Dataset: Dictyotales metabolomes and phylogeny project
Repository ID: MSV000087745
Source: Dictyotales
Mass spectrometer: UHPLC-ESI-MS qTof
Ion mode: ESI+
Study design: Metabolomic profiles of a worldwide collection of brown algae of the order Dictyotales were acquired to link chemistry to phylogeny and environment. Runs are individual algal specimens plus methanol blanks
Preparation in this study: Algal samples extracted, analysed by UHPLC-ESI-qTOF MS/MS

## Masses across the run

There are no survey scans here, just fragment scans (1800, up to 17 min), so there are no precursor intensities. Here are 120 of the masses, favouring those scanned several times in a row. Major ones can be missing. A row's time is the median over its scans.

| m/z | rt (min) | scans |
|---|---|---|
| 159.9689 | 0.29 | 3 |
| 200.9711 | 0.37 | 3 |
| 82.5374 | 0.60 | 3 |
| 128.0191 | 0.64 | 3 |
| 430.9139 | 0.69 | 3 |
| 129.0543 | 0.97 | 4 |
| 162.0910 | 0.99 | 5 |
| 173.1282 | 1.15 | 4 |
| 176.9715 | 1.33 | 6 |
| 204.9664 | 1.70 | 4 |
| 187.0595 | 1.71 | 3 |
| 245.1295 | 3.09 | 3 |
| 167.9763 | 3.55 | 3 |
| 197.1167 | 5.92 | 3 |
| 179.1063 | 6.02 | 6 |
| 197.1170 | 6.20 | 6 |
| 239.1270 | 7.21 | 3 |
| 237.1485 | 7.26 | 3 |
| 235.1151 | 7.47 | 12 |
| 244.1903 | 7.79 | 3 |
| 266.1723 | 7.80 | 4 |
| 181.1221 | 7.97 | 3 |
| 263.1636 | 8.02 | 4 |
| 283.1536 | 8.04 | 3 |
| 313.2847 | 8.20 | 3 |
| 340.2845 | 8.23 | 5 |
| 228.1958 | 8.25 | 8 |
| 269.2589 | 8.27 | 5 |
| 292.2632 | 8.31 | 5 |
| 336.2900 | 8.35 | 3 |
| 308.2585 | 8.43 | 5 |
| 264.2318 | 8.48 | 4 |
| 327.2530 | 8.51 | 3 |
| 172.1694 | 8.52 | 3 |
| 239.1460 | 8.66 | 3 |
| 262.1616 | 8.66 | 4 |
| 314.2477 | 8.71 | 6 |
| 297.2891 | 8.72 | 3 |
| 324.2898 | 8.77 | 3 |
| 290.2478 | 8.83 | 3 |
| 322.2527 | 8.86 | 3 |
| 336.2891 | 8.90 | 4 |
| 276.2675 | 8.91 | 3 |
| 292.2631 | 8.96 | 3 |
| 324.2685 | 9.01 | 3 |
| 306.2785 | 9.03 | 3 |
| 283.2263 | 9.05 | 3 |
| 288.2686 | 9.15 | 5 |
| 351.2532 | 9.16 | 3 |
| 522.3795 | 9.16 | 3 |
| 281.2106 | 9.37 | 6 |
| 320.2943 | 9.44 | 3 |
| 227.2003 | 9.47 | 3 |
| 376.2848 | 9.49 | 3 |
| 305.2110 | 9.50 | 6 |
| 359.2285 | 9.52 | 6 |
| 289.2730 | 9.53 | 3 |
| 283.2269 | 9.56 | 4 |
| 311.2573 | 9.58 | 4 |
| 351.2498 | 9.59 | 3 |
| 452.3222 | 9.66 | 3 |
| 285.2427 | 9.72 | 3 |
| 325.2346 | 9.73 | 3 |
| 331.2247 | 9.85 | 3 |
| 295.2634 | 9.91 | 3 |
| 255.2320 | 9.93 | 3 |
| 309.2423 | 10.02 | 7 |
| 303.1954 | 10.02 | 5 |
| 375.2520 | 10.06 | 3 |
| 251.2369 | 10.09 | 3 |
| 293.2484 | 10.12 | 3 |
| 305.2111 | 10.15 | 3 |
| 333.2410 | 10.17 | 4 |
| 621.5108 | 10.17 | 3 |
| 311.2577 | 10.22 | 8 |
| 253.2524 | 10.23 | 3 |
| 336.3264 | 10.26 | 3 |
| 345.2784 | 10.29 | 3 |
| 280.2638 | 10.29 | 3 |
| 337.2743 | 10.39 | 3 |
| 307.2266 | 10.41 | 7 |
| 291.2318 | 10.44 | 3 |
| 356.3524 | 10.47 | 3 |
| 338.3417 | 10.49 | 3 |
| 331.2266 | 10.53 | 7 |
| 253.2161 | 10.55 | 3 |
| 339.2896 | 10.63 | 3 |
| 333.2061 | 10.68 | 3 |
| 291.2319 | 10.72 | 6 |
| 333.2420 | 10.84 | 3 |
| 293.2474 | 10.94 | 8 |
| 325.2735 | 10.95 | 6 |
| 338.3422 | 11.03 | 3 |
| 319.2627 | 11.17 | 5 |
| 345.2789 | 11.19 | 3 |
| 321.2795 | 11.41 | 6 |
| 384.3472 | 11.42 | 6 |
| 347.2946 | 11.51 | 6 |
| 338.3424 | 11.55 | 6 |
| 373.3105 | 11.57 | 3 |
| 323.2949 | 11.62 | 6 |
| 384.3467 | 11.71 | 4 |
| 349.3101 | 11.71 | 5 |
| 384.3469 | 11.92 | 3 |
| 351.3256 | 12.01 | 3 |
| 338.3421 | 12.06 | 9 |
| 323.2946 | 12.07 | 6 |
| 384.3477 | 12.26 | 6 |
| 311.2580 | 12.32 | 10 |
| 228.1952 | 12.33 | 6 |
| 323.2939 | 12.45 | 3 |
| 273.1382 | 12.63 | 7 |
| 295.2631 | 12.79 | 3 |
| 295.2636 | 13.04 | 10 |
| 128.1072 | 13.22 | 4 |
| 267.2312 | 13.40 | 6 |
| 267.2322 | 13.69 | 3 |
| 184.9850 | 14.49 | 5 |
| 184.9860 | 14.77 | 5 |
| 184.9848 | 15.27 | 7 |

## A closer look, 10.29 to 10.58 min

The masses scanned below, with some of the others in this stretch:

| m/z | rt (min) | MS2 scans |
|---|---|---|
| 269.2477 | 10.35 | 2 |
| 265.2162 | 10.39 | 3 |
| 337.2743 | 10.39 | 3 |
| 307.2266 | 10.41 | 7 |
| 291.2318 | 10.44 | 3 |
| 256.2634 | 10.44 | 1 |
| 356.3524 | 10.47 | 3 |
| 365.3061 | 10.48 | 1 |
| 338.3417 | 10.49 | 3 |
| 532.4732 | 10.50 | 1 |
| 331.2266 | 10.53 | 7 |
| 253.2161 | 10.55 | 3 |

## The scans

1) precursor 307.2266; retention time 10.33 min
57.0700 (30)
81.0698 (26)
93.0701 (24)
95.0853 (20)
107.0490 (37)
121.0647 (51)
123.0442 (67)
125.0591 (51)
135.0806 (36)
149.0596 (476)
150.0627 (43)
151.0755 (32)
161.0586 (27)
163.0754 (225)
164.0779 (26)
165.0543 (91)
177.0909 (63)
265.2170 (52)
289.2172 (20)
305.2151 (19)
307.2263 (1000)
Tentatively 1-(2,4-dihydroxy-6-undecylphenyl)ethanone, CCCCCCCCCCCc1cc(O)cc(O)c1C(C)=O or a related isomer (C19H30O3, [M+H]+). Confidence 0.50. Class: Organooxygen compounds.
Assigned peaks: 57.0700: C4H9+; 81.0698: C6H9+; 93.0701: C7H9+; 95.0853: C7H11+; 107.0490: C7H7O+; 121.0647: C8H9O+ (C11H22O2 lost); 123.0442: C7H7O2+ (C12H24O lost); 125.0591: C7H9O2+ (C12H22O lost); 135.0806: C9H11O+ (C10H20O2 lost); 149.0596: C9H9O2+ (C10H22O lost); 151.0755: C9H11O2+ (C10H20O lost); 163.0754: C10H11O2+ (C9H20O lost); 165.0543: C9H9O3+ (C10H22 lost); 177.0909: C11H13O2+ (C8H18O lost); 265.2170: C17H29O2+ (C2H2O lost); 289.2172: C19H29O2+ (H2O lost); 307.2263: precursor
Possible structures for C19H30O3 [M+H]+ (probability): 1-(2,4-dihydroxy-6-undecylphenyl)ethanone, CCCCCCCCCCCc1cc(O)cc(O)c1C(C)=O, p=0.16; none of these, p=0.84

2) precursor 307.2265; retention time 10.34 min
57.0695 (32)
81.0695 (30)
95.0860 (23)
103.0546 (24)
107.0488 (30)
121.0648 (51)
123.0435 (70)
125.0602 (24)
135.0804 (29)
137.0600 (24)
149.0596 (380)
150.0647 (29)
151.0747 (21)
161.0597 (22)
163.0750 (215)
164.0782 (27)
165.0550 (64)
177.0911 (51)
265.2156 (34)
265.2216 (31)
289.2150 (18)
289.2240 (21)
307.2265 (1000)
Tentatively 1-(2,4-dihydroxy-6-undecylphenyl)ethanone, CCCCCCCCCCCc1cc(O)cc(O)c1C(C)=O or a related isomer (C19H30O3, [M+H]+). Confidence 0.50. Class: Organooxygen compounds.
Assigned peaks: 57.0695: C4H9+; 81.0695: C6H9+; 95.0860: C7H11+; 103.0546: C8H7+; 107.0488: C7H7O+; 121.0648: C8H9O+ (C11H22O2 lost); 123.0435: C7H7O2+ (C12H24O lost); 125.0602: C7H9O2+ (C12H22O lost); 135.0804: C9H11O+ (C10H20O2 lost); 137.0600: C8H9O2+ (C11H22O lost); 149.0596: C9H9O2+ (C10H22O lost); 151.0747: C9H11O2+ (C10H20O lost); 161.0597: C10H9O2+; 163.0750: C10H11O2+ (C9H20O lost); 165.0550: C9H9O3+ (C10H22 lost); 177.0911: C11H13O2+ (C8H18O lost); 265.2156: C17H29O2+ (C2H2O lost); 289.2150: C19H29O2+ (H2O lost); 307.2265: precursor
Possible structures for C19H30O3 [M+H]+ (probability): 1-(2,4-dihydroxy-6-undecylphenyl)ethanone, CCCCCCCCCCCc1cc(O)cc(O)c1C(C)=O, p=0.16; none of these, p=0.84

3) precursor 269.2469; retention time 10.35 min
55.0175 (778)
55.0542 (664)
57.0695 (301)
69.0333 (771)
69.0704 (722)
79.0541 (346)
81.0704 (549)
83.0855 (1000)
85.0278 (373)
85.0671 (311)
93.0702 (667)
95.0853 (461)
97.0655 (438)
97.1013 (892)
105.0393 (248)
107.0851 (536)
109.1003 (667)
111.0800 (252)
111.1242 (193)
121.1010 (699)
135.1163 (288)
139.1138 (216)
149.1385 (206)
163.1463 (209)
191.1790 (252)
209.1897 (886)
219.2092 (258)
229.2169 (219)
C17H33O2+; most likely C17H32O2 as [M+H]+. No structure assigned. Confidence 0.84.
Assigned peaks: 55.0175: C3H3O+; 55.0542: C4H7+; 57.0695: C4H9+; 69.0333: C4H5O+; 69.0704: C5H9+; 79.0541: C6H7+; 81.0704: C6H9+ (C11H24O2 lost); 83.0855: C6H11+ (C11H22O2 lost); 85.0278: C4H5O2+ (C13H28 lost); 93.0702: C7H9+; 95.0853: C7H11+ (C10H22O2 lost); 97.0655: C6H9O+ (C11H24O lost); 97.1013: C7H13+ (C10H20O2 lost); 107.0851: C8H11+; 109.1003: C8H13+ (C9H20O2 lost); 111.0800: C7H11O+ (C10H22O lost); 121.1010: C9H13+; 135.1163: C10H15+; 191.1790: C14H23+; 209.1897: C14H25O+ (C3H8O lost); 229.2169: C14H29O2+ (C3H4 lost)

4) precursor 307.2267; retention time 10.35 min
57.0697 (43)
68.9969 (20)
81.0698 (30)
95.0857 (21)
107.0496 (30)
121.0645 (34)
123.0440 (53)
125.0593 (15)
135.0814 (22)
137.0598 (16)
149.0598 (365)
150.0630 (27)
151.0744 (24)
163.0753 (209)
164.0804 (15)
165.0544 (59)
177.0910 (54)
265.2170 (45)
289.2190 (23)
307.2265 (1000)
Tentatively 1-(2,4-dihydroxy-6-undecylphenyl)ethanone, CCCCCCCCCCCc1cc(O)cc(O)c1C(C)=O or a related isomer (C19H30O3, [M+H]+). Confidence 0.50. Class: Organooxygen compounds.
Assigned peaks: 57.0697: C4H9+; 68.9969: C3HO2+; 81.0698: C6H9+; 95.0857: C7H11+; 107.0496: C7H7O+; 121.0645: C8H9O+ (C11H22O2 lost); 123.0440: C7H7O2+ (C12H24O lost); 125.0593: C7H9O2+ (C12H22O lost); 137.0598: C8H9O2+ (C11H22O lost); 149.0598: C9H9O2+ (C10H22O lost); 151.0744: C9H11O2+ (C10H20O lost); 163.0753: C10H11O2+ (C9H20O lost); 165.0544: C9H9O3+ (C10H22 lost); 177.0910: C11H13O2+ (C8H18O lost); 265.2170: C17H29O2+ (C2H2O lost); 307.2265: precursor
Possible structures for C19H30O3 [M+H]+ (probability): 1-(2,4-dihydroxy-6-undecylphenyl)ethanone, CCCCCCCCCCCc1cc(O)cc(O)c1C(C)=O, p=0.16; none of these, p=0.84

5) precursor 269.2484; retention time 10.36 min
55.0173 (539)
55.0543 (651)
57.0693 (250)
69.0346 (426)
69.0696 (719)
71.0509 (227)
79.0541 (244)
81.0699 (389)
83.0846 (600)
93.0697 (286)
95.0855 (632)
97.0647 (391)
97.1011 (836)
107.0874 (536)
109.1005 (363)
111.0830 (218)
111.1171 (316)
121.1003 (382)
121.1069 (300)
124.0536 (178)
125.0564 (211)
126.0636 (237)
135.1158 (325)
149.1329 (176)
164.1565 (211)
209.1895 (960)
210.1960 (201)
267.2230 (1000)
Ion formula probably C17H33O2+. Confidence 0.80. Class: Fatty Acyls.
Assigned peaks: 55.0173: C3H3O+; 55.0543: C4H7+; 57.0693: C4H9+; 69.0696: C5H9+; 79.0541: C6H7+; 81.0699: C6H9+ (C11H24O2 lost); 83.0846: C6H11+ (C11H22O2 lost); 93.0697: C7H9+; 95.0855: C7H11+ (C10H22O2 lost); 97.0647: C6H9O+ (C11H24O lost); 97.1011: C7H13+ (C10H20O2 lost); 109.1005: C8H13+ (C9H20O2 lost); 111.1171: C8H15+ (C9H18O2 lost); 121.1003: C9H13+; 209.1895: C14H25O+ (C3H8O lost)

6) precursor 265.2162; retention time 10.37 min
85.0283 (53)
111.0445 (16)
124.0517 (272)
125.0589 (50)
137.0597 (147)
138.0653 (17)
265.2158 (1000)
C17H29O2+; most likely C17H28O2 as [M+H]+. No structure assigned. Confidence 0.91.
Assigned peaks: 85.0283: C4H5O2+ (C13H24 lost); 111.0445: C6H7O2+ (C11H22 lost); 124.0517: C7H8O2+•; 125.0589: C7H9O2+ (C10H20 lost); 137.0597: C8H9O2+ (C9H20 lost); 265.2158: precursor
Possible structures for C17H28O2 [M+H]+ (probability): CCCCCCCCCCCc1cc(=O)cc(C)o1 (in silico), p=0.17; none of these, p=0.83

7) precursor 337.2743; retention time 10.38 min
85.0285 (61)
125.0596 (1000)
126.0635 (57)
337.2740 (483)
Ion formula probably C21H37O3+. This ion alone may not settle the call. Confidence 0.59.
Assigned peaks: 85.0285: C4H5O2+; 125.0596: C7H9O2+; 337.2740: precursor

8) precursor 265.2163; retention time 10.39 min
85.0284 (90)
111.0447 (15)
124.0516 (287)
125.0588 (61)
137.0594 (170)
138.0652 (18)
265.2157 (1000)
C17H29O2+; most likely C17H28O2 as [M+H]+. No structure assigned. Confidence 0.91.
Assigned peaks: 85.0284: C4H5O2+ (C13H24 lost); 111.0447: C6H7O2+ (C11H22 lost); 124.0516: C7H8O2+•; 125.0588: C7H9O2+ (C10H20 lost); 137.0594: C8H9O2+ (C9H20 lost); 265.2157: precursor
Possible structures for C17H28O2 [M+H]+ (probability): CCCCCCCCCCCc1cc(=O)cc(C)o1 (in silico), p=0.17; none of these, p=0.83

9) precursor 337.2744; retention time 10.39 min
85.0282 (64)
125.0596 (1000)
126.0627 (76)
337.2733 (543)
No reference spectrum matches. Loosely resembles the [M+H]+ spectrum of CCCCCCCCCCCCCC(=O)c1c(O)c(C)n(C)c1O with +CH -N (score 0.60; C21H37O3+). Ranked ion formulas (unconfirmed): C21H37O3+, score 0.89. If C21H37O3+: peaks explained: 125.0596 C7H9O2+, 85.0282 C4H5O2+.

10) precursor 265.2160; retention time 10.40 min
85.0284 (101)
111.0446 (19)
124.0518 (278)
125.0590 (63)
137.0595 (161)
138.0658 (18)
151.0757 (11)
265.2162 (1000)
The ion is C17H29O2+. Confidence 0.96.
Assigned peaks: 85.0284: C4H5O2+ (C13H24 lost); 111.0446: C6H7O2+ (C11H22 lost); 124.0518: C7H8O2+•; 125.0590: C7H9O2+ (C10H20 lost); 137.0595: C8H9O2+ (C9H20 lost); 151.0757: C9H11O2+ (C8H18 lost); 265.2162: precursor

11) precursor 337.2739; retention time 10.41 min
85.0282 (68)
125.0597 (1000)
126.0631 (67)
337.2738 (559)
Formula only (level 4): ion C21H37O3+; adduct uncertain.
Assigned peaks: 85.0282: C4H5O2+; 125.0597: C7H9O2+; 337.2738: precursor

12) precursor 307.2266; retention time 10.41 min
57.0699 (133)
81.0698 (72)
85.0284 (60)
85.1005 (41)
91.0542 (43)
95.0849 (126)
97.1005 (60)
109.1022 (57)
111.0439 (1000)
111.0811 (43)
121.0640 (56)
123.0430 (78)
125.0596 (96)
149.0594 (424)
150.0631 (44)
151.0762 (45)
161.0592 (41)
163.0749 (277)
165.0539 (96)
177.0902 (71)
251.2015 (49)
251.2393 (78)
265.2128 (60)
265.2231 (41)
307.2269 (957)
The ion is C19H31O3+. Confidence 0.99.
Assigned peaks: 57.0699: C4H9+; 81.0698: C6H9+; 85.0284: C4H5O2+; 85.1005: C6H13+; 91.0542: C7H7+; 95.0849: C7H11+; 97.1005: C7H13+; 111.0439: C6H7O2+ (C13H24O lost); 111.0811: C7H11O+ (C12H20O2 lost); 121.0640: C8H9O+ (C11H22O2 lost); 125.0596: C7H9O2+ (C12H22O lost); 149.0594: C9H9O2+ (C10H22O lost); 151.0762: C9H11O2+ (C10H20O lost); 161.0592: C10H9O2+; 163.0749: C10H11O2+ (C9H20O lost); 165.0539: C9H9O3+ (C10H22 lost); 177.0902: C11H13O2+ (C8H18O lost); 251.2015: C16H27O2+ (C3H4O lost); 307.2269: precursor

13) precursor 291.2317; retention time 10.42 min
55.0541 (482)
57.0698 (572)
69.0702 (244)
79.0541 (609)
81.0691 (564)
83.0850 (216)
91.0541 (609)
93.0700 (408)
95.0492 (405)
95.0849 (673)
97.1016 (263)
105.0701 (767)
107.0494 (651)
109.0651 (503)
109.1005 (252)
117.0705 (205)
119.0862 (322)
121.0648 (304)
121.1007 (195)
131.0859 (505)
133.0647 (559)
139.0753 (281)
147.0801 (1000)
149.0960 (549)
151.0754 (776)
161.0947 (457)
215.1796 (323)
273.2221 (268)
The ion is C19H31O2+. Confidence 1.00.
Assigned peaks: 55.0541: C4H7+; 57.0698: C4H9+; 69.0702: C5H9+; 79.0541: C6H7+; 81.0691: C6H9+; 83.0850: C6H11+; 91.0541: C7H7+; 93.0700: C7H9+ (C12H22O2 lost); 95.0492: C6H7O+ (C13H24O lost); 95.0849: C7H11+ (C12H20O2 lost); 97.1016: C7H13+ (C12H18O2 lost); 105.0701: C8H9+ (C11H22O2 lost); 107.0494: C7H7O+ (C12H24O lost); 109.0651: C7H9O+ (C12H22O lost); 109.1005: C8H13+ (C11H18O2 lost); 117.0705: C9H9+ (C10H22O2 lost); 119.0862: C9H11+ (C10H20O2 lost); 121.0648: C8H9O+ (C11H22O lost); 121.1007: C9H13+ (C10H18O2 lost); 131.0859: C10H11+ (C9H20O2 lost); 133.0647: C9H9O+ (C10H22O lost); 139.0753: C8H11O2+ (C11H20 lost); 147.0801: C10H11O+ (C9H20O lost); 149.0960: C10H13O+ (C9H18O lost); 151.0754: C9H11O2+ (C10H20 lost); 215.1796: C16H23+ (C3H8O2 lost); 273.2221: C19H29O+ (H2O lost)

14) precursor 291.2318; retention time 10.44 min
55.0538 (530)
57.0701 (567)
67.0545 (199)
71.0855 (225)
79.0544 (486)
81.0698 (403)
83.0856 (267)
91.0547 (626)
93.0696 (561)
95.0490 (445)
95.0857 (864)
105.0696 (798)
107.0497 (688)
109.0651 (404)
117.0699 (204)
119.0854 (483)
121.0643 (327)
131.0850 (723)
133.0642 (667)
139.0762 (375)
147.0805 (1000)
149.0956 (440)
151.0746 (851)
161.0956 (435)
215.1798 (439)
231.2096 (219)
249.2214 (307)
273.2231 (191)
The ion is C19H31O2+. Confidence 1.00.
Assigned peaks: 55.0538: C4H7+; 57.0701: C4H9+; 67.0545: C5H7+; 71.0855: C5H11+; 79.0544: C6H7+; 81.0698: C6H9+; 83.0856: C6H11+; 91.0547: C7H7+; 93.0696: C7H9+ (C12H22O2 lost); 95.0490: C6H7O+ (C13H24O lost); 95.0857: C7H11+ (C12H20O2 lost); 105.0696: C8H9+ (C11H22O2 lost); 107.0497: C7H7O+ (C12H24O lost); 109.0651: C7H9O+ (C12H22O lost); 117.0699: C9H9+ (C10H22O2 lost); 119.0854: C9H11+ (C10H20O2 lost); 121.0643: C8H9O+ (C11H22O lost); 131.0850: C10H11+ (C9H20O2 lost); 133.0642: C9H9O+ (C10H22O lost); 139.0762: C8H11O2+ (C11H20 lost); 147.0805: C10H11O+ (C9H20O lost); 149.0956: C10H13O+ (C9H18O lost); 151.0746: C9H11O2+ (C10H20 lost); 161.0956: C11H13O+ (C8H18O lost); 215.1798: C16H23+ (C3H8O2 lost); 231.2096: C17H27+ (C2H4O2 lost); 249.2214: C17H29O+ (C2H2O lost)

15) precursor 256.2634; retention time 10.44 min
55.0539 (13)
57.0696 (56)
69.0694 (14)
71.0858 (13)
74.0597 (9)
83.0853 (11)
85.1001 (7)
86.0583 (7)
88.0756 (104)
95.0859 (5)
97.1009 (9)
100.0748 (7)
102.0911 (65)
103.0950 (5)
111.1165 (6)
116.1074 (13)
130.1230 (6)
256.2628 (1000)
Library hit: Palmitamide; C16H33NO; [M+H]+; CCCCCCCCCCCCCCCC(N)=O. Chain, branch and double-bond positions are not determined. (Fatty Acyls).
Assigned peaks: 55.0539: C4H7+; 57.0696: C4H9+ (C12H25NO lost); 69.0694: C5H9+ (C11H25NO lost); 71.0858: C5H11+ (C11H23NO lost); 74.0597: C3H8NO+ (C13H26 lost); 83.0853: C6H11+ (C10H23NO lost); 88.0756: C4H10NO+ (C12H24 lost); 95.0859: C7H11+; 97.1009: C7H13+ (C9H21NO lost); 100.0748: C5H10NO+ (C11H24 lost); 102.0911: C5H12NO+ (C11H22 lost); 116.1074: C6H14NO+ (C10H20 lost); 130.1230: C7H16NO+ (C9H18 lost); 256.2628: precursor

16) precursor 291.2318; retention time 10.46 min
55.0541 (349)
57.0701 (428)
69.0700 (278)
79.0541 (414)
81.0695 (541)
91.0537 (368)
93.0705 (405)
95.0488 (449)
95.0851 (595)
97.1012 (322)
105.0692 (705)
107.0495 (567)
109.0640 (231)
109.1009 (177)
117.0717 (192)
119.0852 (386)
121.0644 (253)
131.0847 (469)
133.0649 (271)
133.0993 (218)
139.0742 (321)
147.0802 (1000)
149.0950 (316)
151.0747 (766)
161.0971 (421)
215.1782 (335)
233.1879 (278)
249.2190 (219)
The ion is C19H31O2+. Confidence 1.00.
Assigned peaks: 55.0541: C4H7+; 57.0701: C4H9+; 69.0700: C5H9+; 79.0541: C6H7+; 81.0695: C6H9+; 91.0537: C7H7+; 93.0705: C7H9+ (C12H22O2 lost); 95.0488: C6H7O+ (C13H24O lost); 95.0851: C7H11+ (C12H20O2 lost); 97.1012: C7H13+ (C12H18O2 lost); 105.0692: C8H9+ (C11H22O2 lost); 107.0495: C7H7O+ (C12H24O lost); 109.0640: C7H9O+ (C12H22O lost); 109.1009: C8H13+ (C11H18O2 lost); 119.0852: C9H11+ (C10H20O2 lost); 121.0644: C8H9O+ (C11H22O lost); 131.0847: C10H11+ (C9H20O2 lost); 133.0649: C9H9O+ (C10H22O lost); 147.0802: C10H11O+ (C9H20O lost); 151.0747: C9H11O2+ (C10H20 lost); 215.1782: C16H23+ (C3H8O2 lost)

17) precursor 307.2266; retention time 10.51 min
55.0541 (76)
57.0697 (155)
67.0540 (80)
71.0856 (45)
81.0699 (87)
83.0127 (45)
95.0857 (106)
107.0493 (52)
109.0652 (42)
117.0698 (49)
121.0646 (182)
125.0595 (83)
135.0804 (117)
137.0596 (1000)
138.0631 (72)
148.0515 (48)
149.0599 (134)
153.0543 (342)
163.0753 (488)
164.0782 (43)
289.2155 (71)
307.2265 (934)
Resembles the [M+H]+ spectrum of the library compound (CCCCCCCCCCCC(=O)c1c(O)cccc1O, m/z 293.2111); the precursor differs by +CH2. Formula C19H30O3, [M+H]+. The scaffold is a hypothesis.
Assigned peaks: 107.0493: C7H7O+; 109.0652: C7H9O+ (C12H22O2 lost); 117.0698: C9H9+ (C10H22O3 lost); 121.0646: C8H9O+ (C11H22O2 lost); 125.0595: C7H9O2+ (C12H22O lost); 135.0804: C9H11O+ (C10H20O2 lost); 137.0596: C8H9O2+ (C11H22O lost); 149.0599: C9H9O2+ (C10H22O lost); 153.0543: C8H9O3+ (C11H22 lost); 163.0753: C10H11O2+ (C9H20O lost); 307.2265: precursor

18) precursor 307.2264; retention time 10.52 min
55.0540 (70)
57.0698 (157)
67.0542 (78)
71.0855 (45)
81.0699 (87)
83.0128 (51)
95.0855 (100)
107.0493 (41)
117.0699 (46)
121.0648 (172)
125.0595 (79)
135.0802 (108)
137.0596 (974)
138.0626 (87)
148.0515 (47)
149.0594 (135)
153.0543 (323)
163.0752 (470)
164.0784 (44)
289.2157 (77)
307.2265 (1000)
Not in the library, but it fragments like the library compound (CCCCCCCCCCCC(=O)c1c(O)cccc1O) offset by +14.0157 = +CH2. Ion C19H31O3+, neutral C19H30O3. The link is tentative.
Assigned peaks: 107.0493: C7H7O+; 117.0699: C9H9+ (C10H22O3 lost); 121.0648: C8H9O+ (C11H22O2 lost); 125.0595: C7H9O2+ (C12H22O lost); 135.0802: C9H11O+ (C10H20O2 lost); 137.0596: C8H9O2+ (C11H22O lost); 149.0594: C9H9O2+ (C10H22O lost); 153.0543: C8H9O3+ (C11H22 lost); 163.0752: C10H11O2+ (C9H20O lost); 307.2265: precursor

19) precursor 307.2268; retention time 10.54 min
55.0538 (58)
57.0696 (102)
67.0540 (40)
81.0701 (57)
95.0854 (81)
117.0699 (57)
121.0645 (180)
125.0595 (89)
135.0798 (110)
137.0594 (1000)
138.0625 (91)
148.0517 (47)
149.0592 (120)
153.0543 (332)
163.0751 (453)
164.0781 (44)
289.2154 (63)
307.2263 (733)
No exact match. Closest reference: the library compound, CCCCCCCCCCCC(=O)c1c(O)cccc1O ([M+H]+ 293.2111), shifted by +14.0157 (+CH2). That gives C19H30O3 ([M+H]+). Treat the relationship as a lead only.
Assigned peaks: 117.0699: C9H9+ (C10H22O3 lost); 121.0645: C8H9O+ (C11H22O2 lost); 125.0595: C7H9O2+ (C12H22O lost); 135.0798: C9H11O+ (C10H20O2 lost); 137.0594: C8H9O2+ (C11H22O lost); 149.0592: C9H9O2+ (C10H22O lost); 153.0543: C8H9O3+ (C11H22 lost); 163.0751: C10H11O2+ (C9H20O lost); 307.2263: precursor

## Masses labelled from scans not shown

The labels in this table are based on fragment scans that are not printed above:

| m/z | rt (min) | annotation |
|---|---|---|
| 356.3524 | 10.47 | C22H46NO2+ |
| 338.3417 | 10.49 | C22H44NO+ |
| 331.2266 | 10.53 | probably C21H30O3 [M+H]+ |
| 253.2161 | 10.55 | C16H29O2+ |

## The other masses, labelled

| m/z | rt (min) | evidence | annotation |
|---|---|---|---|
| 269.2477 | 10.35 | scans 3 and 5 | probably C17H32O2 [M+H]+ |
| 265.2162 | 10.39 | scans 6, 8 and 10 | probably C17H28O2 [M+H]+ |
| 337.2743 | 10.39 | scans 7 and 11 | tentatively C21H37O3+ |
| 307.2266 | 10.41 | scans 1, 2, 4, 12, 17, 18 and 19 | tentatively 1-(2,4-dihydroxy-6-undecylphenyl)ethanone or an isomer, C19H30O3 [M+H]+ |
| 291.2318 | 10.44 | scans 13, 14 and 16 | C19H31O2+ |
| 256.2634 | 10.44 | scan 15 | putatively Palmitamide or an isomer, C16H33NO [M+H]+, usually a lab contaminant |
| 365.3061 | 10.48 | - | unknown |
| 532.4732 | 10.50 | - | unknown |